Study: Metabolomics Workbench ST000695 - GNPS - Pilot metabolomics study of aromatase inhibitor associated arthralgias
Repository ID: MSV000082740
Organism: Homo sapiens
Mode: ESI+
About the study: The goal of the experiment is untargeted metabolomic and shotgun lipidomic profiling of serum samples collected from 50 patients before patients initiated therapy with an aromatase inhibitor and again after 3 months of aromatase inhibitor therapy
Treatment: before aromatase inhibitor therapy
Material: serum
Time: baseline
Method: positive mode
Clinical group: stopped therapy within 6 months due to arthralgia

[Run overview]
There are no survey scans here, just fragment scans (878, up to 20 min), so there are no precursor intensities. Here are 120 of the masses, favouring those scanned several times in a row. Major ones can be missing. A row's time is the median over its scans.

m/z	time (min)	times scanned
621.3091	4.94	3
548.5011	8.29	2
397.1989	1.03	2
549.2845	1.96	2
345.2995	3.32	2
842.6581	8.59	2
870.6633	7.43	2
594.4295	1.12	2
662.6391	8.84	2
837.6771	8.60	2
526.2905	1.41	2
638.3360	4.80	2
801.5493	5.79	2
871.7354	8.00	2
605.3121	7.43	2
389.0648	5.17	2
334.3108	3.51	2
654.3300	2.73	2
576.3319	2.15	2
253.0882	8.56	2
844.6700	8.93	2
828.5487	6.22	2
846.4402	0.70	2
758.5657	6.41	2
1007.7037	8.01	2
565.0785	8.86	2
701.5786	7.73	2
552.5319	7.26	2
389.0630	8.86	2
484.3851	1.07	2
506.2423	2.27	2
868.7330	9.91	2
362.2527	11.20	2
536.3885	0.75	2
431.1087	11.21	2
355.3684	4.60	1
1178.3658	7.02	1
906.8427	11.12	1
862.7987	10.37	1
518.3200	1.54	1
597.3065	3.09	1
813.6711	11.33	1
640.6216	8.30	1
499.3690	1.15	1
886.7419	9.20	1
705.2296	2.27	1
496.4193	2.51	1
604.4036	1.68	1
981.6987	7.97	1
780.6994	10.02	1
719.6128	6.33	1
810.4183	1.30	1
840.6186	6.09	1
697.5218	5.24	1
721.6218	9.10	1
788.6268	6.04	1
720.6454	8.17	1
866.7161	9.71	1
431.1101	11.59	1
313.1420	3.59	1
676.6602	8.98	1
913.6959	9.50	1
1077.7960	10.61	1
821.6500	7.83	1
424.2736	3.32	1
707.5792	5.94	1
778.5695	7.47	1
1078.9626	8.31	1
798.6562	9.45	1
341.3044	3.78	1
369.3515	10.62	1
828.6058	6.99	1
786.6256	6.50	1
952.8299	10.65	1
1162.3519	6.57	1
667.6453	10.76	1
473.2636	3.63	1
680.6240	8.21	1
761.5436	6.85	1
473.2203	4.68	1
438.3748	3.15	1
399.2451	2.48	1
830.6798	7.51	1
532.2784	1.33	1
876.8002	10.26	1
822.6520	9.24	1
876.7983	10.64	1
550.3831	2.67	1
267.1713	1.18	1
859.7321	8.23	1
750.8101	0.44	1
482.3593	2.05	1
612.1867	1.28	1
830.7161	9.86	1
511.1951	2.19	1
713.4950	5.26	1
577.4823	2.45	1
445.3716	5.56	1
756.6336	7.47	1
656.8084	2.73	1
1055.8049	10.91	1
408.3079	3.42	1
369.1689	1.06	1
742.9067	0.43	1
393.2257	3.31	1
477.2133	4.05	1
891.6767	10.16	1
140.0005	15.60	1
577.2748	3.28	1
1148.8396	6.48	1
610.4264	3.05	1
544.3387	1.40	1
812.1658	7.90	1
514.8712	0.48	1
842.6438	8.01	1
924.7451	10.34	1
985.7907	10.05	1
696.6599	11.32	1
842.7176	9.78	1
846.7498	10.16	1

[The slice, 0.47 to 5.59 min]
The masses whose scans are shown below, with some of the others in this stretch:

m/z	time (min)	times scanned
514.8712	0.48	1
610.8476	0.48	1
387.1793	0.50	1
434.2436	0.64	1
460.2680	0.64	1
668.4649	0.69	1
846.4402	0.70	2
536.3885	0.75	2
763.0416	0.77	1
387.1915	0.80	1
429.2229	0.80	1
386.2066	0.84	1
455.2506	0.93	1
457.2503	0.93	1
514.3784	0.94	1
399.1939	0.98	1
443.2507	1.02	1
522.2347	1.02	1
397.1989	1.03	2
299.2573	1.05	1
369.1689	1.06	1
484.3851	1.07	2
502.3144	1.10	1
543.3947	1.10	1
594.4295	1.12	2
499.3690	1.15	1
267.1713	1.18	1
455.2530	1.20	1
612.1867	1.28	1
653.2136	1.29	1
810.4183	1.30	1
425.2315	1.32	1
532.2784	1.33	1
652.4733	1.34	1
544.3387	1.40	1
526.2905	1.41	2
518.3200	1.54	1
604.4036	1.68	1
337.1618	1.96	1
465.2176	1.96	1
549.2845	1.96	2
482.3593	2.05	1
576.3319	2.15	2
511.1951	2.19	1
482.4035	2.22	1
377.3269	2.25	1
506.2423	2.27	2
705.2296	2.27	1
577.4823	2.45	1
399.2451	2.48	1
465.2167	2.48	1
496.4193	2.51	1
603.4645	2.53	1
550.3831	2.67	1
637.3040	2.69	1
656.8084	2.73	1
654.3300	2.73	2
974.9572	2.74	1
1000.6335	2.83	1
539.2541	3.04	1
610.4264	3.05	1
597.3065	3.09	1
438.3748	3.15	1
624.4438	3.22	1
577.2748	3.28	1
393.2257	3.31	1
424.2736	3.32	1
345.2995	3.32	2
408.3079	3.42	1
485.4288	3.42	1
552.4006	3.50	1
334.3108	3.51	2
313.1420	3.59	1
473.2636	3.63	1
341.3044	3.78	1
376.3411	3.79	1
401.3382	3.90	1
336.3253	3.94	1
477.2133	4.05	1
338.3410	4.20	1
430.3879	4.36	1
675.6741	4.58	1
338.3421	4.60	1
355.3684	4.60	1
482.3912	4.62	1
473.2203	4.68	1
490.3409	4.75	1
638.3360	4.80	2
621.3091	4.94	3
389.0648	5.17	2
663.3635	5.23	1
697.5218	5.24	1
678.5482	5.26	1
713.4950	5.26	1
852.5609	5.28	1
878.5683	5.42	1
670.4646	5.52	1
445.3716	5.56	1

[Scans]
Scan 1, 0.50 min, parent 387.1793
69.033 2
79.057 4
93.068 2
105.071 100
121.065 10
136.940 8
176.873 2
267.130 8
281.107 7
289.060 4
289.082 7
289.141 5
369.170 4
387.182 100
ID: Likely formula C22H26O6 ([M+H]+, ion C22H27O6+). A better scan would help confirm this.
Peak formulas, by exact mass:
m/z 105.071 C8H9+
m/z 121.065 C8H9O+
m/z 369.170 C22H25O5+ (loss of H2O)
m/z 387.182 C22H27O6+ (precursor)
Ranked candidates for C22H26O6 [M+H]+:
Cc1ccc(C2OC3COC(c4ccc(C)cc4)OC3C(C(O)CO)O2)cc1 0.46
Cc1ccc(C2OCC(C3OC(c4ccc(C)cc4)OC3C(O)CO)O2)cc1 0.05
Cc1ccc(C2OCC(C(O)C(O)C3COC(c4ccc(C)cc4)O3)O2)cc1 0.03
not listed 0.46

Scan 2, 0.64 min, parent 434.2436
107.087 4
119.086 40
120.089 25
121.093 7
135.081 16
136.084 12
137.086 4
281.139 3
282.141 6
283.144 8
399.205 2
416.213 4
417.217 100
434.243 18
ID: Low-mass fragments fit 119.086 C9H11+. Ranked ion formulas (unconfirmed): C26H32N3O3+, score 0.24. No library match.

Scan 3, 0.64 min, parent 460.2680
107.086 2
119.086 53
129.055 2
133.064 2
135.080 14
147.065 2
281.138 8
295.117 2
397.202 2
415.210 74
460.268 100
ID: Ion formula probably C26H38NO6+.
Peak formulas, by exact mass:
m/z 119.086 C9H11+
m/z 135.080 C9H11O+
m/z 281.138 C15H21O5+ (loss of C11H17NO)
m/z 415.210 C24H31O6+ (loss of C2H7N)
m/z 460.268 C26H38NO6+ (precursor)

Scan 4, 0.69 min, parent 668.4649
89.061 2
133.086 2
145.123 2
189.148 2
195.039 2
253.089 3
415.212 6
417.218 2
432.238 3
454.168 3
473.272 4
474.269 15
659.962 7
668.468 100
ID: Low-mass fragments fit 145.123 C8H17O2+. Formula: undetermined. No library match.

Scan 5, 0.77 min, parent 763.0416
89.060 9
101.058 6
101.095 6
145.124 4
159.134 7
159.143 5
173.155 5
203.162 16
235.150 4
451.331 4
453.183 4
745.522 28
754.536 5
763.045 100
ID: Low-mass fragments fit 173.155 C10H21O2+, 89.060 C4H9O2+. Often a marker: 89.060 (polyethylene glycol unit); isomers are possible. Formula: undetermined. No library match.

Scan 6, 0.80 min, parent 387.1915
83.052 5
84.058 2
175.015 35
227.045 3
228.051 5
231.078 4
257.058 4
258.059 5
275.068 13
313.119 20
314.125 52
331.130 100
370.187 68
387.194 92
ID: Ion formula probably C21H27N2O5+. A better scan would help confirm this.
Peak formulas, by exact mass:
m/z 231.078 C12H11N2O3+ (loss of C9H16O2)
m/z 257.058 C13H9N2O4+ (loss of C8H18O)
m/z 275.068 C13H11N2O5+ (loss of C8H16)
m/z 313.119 C17H17N2O4+ (loss of C4H10O)
m/z 314.125 C17H18N2O4+•
m/z 331.130 C17H19N2O5+ (loss of C4H8)
m/z 370.187 C21H26N2O4+•
m/z 387.194 C21H27N2O5+ (precursor)

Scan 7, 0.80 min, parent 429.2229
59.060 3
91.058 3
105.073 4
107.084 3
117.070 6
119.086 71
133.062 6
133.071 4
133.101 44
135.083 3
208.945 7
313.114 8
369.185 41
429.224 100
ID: Low-mass fragments fit 133.101 C10H13+, 119.086 C9H11+, 117.070 C9H9+. Formula: undetermined. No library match.

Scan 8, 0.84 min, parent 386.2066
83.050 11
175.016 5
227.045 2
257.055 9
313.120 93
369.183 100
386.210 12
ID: Ion formula probably C19H33NO5P+.
Peak formulas, by exact mass:
m/z 83.050 C5H7O+
m/z 175.016 C6H8O4P+
m/z 313.120 C15H22O5P+ (loss of C4H11N)
m/z 369.183 C19H30O5P+ (loss of NH3)
m/z 386.210 C19H33NO5P+ (precursor)

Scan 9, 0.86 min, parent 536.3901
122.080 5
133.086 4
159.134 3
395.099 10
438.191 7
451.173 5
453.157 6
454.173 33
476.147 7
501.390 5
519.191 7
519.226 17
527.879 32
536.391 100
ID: Formula: undetermined. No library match.

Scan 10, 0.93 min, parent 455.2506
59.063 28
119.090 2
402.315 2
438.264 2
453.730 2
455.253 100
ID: Ion formula probably C26H35N2O5+. This ion alone may not settle the call.

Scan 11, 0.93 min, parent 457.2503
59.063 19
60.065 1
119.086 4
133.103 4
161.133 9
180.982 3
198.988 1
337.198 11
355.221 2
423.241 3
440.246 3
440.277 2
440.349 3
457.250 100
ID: Low-mass fragments fit 161.133 C12H17+, 119.086 C9H11+. Formula: undetermined. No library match.

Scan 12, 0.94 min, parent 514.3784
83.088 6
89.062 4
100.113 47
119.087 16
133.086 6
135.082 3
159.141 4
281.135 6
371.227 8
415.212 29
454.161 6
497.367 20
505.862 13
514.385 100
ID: Low-mass fragments fit 135.082 C9H11O+, 119.087 C9H11+, 100.113 C6H14N+. Formula: undetermined. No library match.

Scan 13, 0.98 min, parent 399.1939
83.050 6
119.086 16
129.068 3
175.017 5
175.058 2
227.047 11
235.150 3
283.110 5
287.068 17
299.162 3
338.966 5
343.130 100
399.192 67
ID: Low-mass fragments fit 119.086 C9H11+, 83.050 C5H7O+. Formula: undetermined. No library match.

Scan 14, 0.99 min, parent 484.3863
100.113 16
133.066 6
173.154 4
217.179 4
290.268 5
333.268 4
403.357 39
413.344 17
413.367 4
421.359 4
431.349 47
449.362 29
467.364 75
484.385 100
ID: Losses from the precursor: NH3 to 467.364. Low-mass fragments fit 100.113 C6H14N+. Formula: undetermined. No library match.

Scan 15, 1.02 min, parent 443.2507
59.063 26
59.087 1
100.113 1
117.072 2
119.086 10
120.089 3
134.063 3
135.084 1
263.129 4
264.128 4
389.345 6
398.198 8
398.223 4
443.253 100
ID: Losses from the precursor: C2H7N to 398.198. Low-mass fragments fit 119.086 C9H11+, 100.113 C6H14N+. Formula: undetermined. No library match.

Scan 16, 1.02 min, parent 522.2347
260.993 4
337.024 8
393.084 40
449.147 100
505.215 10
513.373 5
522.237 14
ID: Losses from the precursor: NH3 to 505.215. Ranked ion formulas (unconfirmed): C23H40NO10S+, score 0.36. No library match.

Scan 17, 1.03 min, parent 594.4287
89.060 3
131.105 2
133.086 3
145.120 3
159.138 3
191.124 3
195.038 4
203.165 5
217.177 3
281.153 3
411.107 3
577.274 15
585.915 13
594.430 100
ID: Low-mass fragments fit 89.060 C4H9O2+. Often a marker: 89.060 (polyethylene glycol unit); isomers are possible. Formula: undetermined. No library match.

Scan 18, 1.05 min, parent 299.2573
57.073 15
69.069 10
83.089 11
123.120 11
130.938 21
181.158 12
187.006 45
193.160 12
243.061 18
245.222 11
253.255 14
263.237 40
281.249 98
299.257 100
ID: Likely formula C18H34O3 ([M+H]+, ion C18H35O3+). A better scan would help confirm this.
Peak formulas, by exact mass:
m/z 69.069 C5H9+
m/z 181.158 C12H21O+ (loss of C6H14O2)
m/z 263.237 C18H31O+ (loss of 2 H2O)
m/z 281.249 C18H33O2+ (loss of H2O)
m/z 299.257 C18H35O3+ (precursor)
Ranked candidates for C18H34O3 [M+H]+:
10-Oxooctadecanoic acid, CCCCCCCCC(=O)CCCCCCCCC(=O)O 0.10
12-Oxooctadecanoic acid, CCCCCCC(=O)CCCCCCCCCCC(=O)O 0.06
4-Oxooctadecanoic acid, CCCCCCCCCCCCCCC(=O)CCC(=O)O 0.03
not listed 0.81

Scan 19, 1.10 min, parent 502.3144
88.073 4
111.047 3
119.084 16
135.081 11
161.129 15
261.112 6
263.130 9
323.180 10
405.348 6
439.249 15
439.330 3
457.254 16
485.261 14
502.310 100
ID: Formula: undetermined. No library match.

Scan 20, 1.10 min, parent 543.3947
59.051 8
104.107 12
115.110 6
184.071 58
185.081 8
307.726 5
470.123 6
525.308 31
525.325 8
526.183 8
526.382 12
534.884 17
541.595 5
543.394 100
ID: Low-mass fragments fit 104.107 C5H14NO+. Often a marker: 104.107 (choline); isomers are possible. Formula: undetermined. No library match.

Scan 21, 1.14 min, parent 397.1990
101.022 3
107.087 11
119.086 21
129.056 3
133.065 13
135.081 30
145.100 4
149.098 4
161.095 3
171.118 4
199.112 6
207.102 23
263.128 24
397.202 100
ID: Ion formula probably C24H29O5+.
Peak formulas, by exact mass:
m/z 107.087 C8H11+
m/z 119.086 C9H11+
m/z 129.056 C6H9O3+
m/z 133.065 C9H9O+
m/z 135.081 C9H11O+
m/z 171.118 C13H15+
m/z 199.112 C14H15O+ (loss of C10H14O4)
m/z 207.102 C12H15O3+ (loss of C12H14O2)
m/z 263.128 C15H19O4+ (loss of C9H10O)
m/z 397.202 C24H29O5+ (precursor)
Ranked candidates for C24H30O6 [M+H-H2O]+:
Dimethyldibenzylidene sorbitol, Cc1ccc(C2OC3COC(c4ccc(C)c(C)c4)OC3C(C(O)CO)O2)cc1C 0.10
Cc1cc(C)cc(C2OC3COC(c4cc(C)cc(C)c4)OC3C(C(O)CO)O2)c1 0.03
not listed 0.87

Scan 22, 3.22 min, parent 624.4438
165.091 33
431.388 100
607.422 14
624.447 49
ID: Likely formula C35H58O8 ([M+NH4]+, ion C35H62NO8+). Likely class: Prenol lipids.
Peak formulas, by exact mass:
m/z 165.091 C10H13O2+
m/z 431.388 C29H51O2+ (loss of C6H11NO6)
m/z 607.422 C35H59O8+ (loss of NH3)
m/z 624.447 C35H62NO8+ (precursor)
Ranked candidates for C35H58O8 [M+NH4]+:
Cc1c(C)c2c(c(C)c1OC1OC(C(=O)O)C(O)C(O)C1O)CCC(C)(CCCC(C)CCCC(C)CCCC(C)C)O2 (in silico) 0.23
not listed 0.77

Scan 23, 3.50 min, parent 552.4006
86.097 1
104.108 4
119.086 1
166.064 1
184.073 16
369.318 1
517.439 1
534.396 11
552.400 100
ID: Level 3: LPC 20:0 | C28H58NO7P | [M+H]+.
Peak formulas, by exact mass:
m/z 104.108 C5H14NO+
m/z 166.064 C5H13NO3P+
m/z 184.073 C5H15NO4P+
m/z 369.318 C26H41O+
m/z 534.396 C28H57NO6P+ (loss of H2O)
m/z 552.400 C28H59NO7P+ (precursor)

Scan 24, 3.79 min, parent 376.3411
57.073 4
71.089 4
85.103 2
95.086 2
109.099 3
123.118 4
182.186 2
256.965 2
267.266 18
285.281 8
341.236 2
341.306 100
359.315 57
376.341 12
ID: Likely formula C21H42O4 ([M+NH4]+, ion C21H46NO4+). Likely class: Glycerolipids.
Peak formulas, by exact mass:
m/z 285.281 C18H37O2+ (loss of C3H9NO2)
m/z 341.306 C21H41O3+ (loss of H2O + NH3)
m/z 359.315 C21H43O4+ (loss of NH3)
m/z 376.341 C21H46NO4+ (precursor)

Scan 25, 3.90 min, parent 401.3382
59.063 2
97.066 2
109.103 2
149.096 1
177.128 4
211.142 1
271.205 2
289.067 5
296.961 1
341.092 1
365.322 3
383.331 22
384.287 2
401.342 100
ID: Likely formula C27H44O2 ([M+H]+, ion C27H45O2+). Likely class: Steroids and steroid derivatives.
Peak formulas, by exact mass:
m/z 109.103 C8H13+
m/z 149.096 C10H13O+
m/z 177.128 C12H17O+
m/z 271.205 C19H27O+ (loss of C8H18O)
m/z 365.322 C27H41+ (loss of 2 H2O)
m/z 383.331 C27H43O+ (loss of H2O)
m/z 401.342 C27H45O2+ (precursor)
Ranked candidates for C27H44O2 [M+H]+:
alfacalcidol, C=C1C(=CC=C2CCCC3(C)C2CCC3C(C)CCCC(C)C)CC(O)CC1O 0.28
cholesta-5,7-dien-3beta,24S-diol, CC(C)C(O)CCC(C)C1CCC2C3=CC=C4CC(O)CCC4(C)C3CCC21C 0.08
cholesta-5,7-dien-3beta,25-diol, CC(CCCC(C)(C)O)C1CCC2C3=CC=C4CC(O)CCC4(C)C3CCC21C 0.06
not listed 0.58

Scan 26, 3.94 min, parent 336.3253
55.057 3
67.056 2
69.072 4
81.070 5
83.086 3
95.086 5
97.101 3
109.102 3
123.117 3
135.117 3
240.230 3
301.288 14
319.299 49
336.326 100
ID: Composition C22H42NO+; not identified further.
Peak formulas, by exact mass:
m/z 81.070 C6H9+
m/z 83.086 C6H11+
m/z 95.086 C7H11+
m/z 97.101 C7H13+
m/z 109.102 C8H13+
m/z 123.117 C9H15+
m/z 135.117 C10H15+
m/z 301.288 C22H37+ (loss of H2O + NH3)
m/z 319.299 C22H39O+ (loss of NH3)
m/z 336.326 C22H42NO+ (precursor)

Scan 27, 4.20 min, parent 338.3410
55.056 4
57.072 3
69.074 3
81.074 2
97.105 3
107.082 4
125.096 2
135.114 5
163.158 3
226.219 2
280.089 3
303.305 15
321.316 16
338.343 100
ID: Composition C22H44NO+; not identified further.
Peak formulas, by exact mass:
m/z 125.096 C8H13O+
m/z 303.305 C22H39+ (loss of H2O + NH3)
m/z 321.316 C22H41O+ (loss of NH3)
m/z 338.343 C22H44NO+ (precursor)

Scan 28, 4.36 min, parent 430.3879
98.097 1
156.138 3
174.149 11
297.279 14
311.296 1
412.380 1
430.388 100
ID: Likely formula C25H51NO4 ([M+H]+, ion C25H52NO4+).
Peak formulas, by exact mass:
m/z 98.097 C6H12N+
m/z 156.138 C9H18NO+
m/z 174.149 C9H20NO2+
m/z 297.279 C19H37O2+ (loss of C6H15NO2)
m/z 412.380 C25H50NO3+ (loss of H2O)
m/z 430.388 C25H52NO4+ (precursor)
Ranked candidates for C25H51NO4 [M+H]+:
CCCCCCCCCCCCCCCC(=O)OC(C)CN(CC(C)O)CC(C)O (in silico) 0.17
not listed 0.83

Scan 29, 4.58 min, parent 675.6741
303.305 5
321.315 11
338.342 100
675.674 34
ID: Composition C44H87N2O2+; not identified further. Likely class: Fatty Acyls.
Peak formulas, by exact mass:
m/z 303.305 C22H39+
m/z 321.315 C22H41O+
m/z 338.342 C22H44NO+
m/z 675.674 C44H87N2O2+ (precursor)

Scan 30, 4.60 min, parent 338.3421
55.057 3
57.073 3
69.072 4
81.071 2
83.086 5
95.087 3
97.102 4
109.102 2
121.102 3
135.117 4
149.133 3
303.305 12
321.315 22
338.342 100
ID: Composition C22H44NO+; not identified further. Likely class: Fatty Acyls.
Peak formulas, by exact mass:
m/z 83.086 C6H11+
m/z 95.087 C7H11+
m/z 97.102 C7H13+
m/z 109.102 C8H13+
m/z 121.102 C9H13+
m/z 135.117 C10H15+
m/z 149.133 C11H17+
m/z 303.305 C22H39+ (loss of H2O + NH3)
m/z 321.315 C22H41O+ (loss of NH3)
m/z 338.342 C22H44NO+ (precursor)

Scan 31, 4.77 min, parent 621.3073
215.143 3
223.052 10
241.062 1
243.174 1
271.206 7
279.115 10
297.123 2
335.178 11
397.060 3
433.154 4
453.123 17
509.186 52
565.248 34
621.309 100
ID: Likely formula C33H50O7P2 ([M+H]+, ion C33H51O7P2+).
Peak formulas, by exact mass:
m/z 215.143 C15H19O+
m/z 223.052 C11H12O3P+
m/z 271.206 C19H27O+
m/z 397.060 C17H19O7P2+
m/z 433.154 C19H31O7P2+ (loss of C14H20)
m/z 453.123 C21H27O7P2+ (loss of C12H24)
m/z 509.186 C25H35O7P2+ (loss of C8H16)
m/z 565.248 C29H43O7P2+ (loss of C4H8)
m/z 621.309 C33H51O7P2+ (precursor)

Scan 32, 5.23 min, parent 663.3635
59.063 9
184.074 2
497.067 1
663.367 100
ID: Ion formula probably C35H57N2O6P2+. This ion alone may not settle the call.

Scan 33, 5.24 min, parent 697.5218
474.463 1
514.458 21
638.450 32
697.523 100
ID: Lipid SM 32:1;O2 (C37H75N2O6P, [M+Na]+); chains and positions are not fixed.
Peak formulas, by exact mass:
m/z 638.450 C34H66NNaO6P+ (loss of C3H9N)
m/z 697.523 C37H75N2NaO6P+ (precursor)

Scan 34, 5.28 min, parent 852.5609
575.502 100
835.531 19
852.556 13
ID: Likely formula C43H79O13P ([M+NH4]+, ion C43H83NO13P+). Likely class: Glycerophospholipids. A better scan would help confirm this.
Peak formulas, by exact mass:
m/z 575.502 C37H67O4+
m/z 835.531 C43H80O13P+ (loss of NH3)
m/z 852.556 C43H83NO13P+ (precursor)

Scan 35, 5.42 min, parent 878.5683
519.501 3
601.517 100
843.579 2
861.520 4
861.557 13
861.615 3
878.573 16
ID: Lipid: PI 36:3 (C45H81O13P, [M+NH4]+).
Peak formulas, by exact mass:
m/z 601.517 C39H69O4+
m/z 861.557 C45H82O13P+ (loss of NH3)
m/z 878.573 C45H85NO13P+ (precursor)

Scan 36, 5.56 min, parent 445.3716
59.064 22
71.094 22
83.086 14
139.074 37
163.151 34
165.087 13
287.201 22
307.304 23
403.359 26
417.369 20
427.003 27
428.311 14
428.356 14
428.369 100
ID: Low-mass fragments fit 83.086 C6H11+. Formula: undetermined. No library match.

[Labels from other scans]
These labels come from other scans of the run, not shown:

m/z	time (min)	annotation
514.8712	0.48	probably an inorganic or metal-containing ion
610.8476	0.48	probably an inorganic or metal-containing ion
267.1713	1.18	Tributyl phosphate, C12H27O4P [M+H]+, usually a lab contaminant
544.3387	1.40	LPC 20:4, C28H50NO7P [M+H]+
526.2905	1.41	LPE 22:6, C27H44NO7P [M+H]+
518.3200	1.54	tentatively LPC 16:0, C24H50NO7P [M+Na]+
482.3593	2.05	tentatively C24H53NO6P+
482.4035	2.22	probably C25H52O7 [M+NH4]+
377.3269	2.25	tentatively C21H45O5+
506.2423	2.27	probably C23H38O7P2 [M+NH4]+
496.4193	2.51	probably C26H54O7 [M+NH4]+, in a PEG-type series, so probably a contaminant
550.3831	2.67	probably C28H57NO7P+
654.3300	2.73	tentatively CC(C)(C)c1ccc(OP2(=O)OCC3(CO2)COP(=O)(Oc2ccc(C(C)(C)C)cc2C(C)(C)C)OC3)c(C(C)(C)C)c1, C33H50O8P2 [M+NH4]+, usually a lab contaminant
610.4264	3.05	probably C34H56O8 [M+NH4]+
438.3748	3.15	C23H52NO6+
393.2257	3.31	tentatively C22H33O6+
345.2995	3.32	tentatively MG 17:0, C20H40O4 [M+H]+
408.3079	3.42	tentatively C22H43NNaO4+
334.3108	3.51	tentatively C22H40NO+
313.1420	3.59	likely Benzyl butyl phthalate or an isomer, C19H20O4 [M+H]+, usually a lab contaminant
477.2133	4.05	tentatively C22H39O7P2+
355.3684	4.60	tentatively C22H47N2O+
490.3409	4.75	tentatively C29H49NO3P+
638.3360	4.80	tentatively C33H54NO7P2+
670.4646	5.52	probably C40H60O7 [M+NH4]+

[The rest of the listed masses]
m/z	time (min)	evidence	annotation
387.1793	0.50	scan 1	probably C22H26O6 [M+H]+
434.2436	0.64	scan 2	not assigned
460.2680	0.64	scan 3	tentatively C26H38NO6+
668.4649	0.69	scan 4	not assigned
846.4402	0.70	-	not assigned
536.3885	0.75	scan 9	not assigned
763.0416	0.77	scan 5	not assigned
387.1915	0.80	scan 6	tentatively C21H27N2O5+
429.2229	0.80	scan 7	not assigned
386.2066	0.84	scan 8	tentatively C19H33NO5P+
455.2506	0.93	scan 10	tentatively C26H35N2O5+
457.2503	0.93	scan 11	not assigned
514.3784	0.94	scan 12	not assigned
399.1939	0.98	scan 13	not assigned
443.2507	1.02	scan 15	not assigned
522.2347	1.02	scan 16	not assigned
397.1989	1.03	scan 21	tentatively C24H29O5+
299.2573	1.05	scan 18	probably C18H34O3 [M+H]+
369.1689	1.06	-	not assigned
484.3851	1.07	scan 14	not assigned
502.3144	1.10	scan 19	not assigned
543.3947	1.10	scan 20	not assigned
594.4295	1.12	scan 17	not assigned
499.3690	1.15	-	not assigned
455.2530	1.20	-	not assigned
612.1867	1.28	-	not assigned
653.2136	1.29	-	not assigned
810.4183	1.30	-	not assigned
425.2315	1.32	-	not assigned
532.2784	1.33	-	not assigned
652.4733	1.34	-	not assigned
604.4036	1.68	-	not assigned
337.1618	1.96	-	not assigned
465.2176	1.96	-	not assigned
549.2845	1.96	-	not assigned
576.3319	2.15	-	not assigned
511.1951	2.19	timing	probably [M+Na]+ of the molecule that gives 506.2423 (C23H38O7P2)
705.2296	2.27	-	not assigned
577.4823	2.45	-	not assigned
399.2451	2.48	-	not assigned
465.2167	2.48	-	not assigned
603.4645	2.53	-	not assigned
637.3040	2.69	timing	probably [M+H]+ of the molecule that gives 654.3300 (C33H50O8P2), usually a lab contaminant
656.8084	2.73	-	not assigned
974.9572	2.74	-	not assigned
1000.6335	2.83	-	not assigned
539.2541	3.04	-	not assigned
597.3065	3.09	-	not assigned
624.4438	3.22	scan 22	probably C35H58O8 [M+NH4]+
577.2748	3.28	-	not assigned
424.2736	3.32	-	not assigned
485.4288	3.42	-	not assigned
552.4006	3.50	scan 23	LPC 20:0, C28H58NO7P [M+H]+
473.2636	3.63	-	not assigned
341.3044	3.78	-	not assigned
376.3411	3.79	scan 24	probably C21H42O4 [M+NH4]+
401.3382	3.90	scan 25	probably C27H44O2 [M+H]+
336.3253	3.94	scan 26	C22H42NO+
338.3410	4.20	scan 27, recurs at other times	C22H44NO+ (perhaps background, or a peak's tail)
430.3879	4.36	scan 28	probably C25H51NO4 [M+H]+
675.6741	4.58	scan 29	C44H87N2O2+
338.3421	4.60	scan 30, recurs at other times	C22H44NO+ (perhaps background, or a peak's tail)
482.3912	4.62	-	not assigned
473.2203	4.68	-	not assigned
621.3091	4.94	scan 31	probably C33H50O7P2 [M+H]+
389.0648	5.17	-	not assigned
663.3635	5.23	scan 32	tentatively C35H57N2O6P2+
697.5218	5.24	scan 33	SM 32:1;O2, C37H75N2O6P [M+Na]+
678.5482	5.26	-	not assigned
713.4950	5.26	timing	probably [M+K]+ of the molecule that gives 697.5218 (SM 32:1;O2)
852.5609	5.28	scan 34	probably C43H79O13P [M+NH4]+
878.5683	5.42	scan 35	PI 36:3, C45H81O13P [M+NH4]+
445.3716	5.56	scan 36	not assigned

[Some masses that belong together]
- At 2.27 min, 2 masses probably come from one molecule, C23H38O7P2: 506.2423 [M+NH4]+ and 511.1951 [M+Na]+.
- At 2.73 min, 2 masses probably come from one molecule, tentatively CC(C)(C)c1ccc(OP2(=O)OCC3(CO2)COP(=O)(Oc2ccc(C(C)(C)C)cc2C(C)(C)C)OC3)c(C(C)(C)C)c1 (C33H50O8P2), usually a lab contaminant: 654.3300 [M+NH4]+ and 637.3040 [M+H]+.
- At 5.24 min, 2 masses probably come from one molecule, SM 32:1;O2 (C37H75N2O6P): 697.5218 [M+Na]+ and 713.4950 [M+K]+.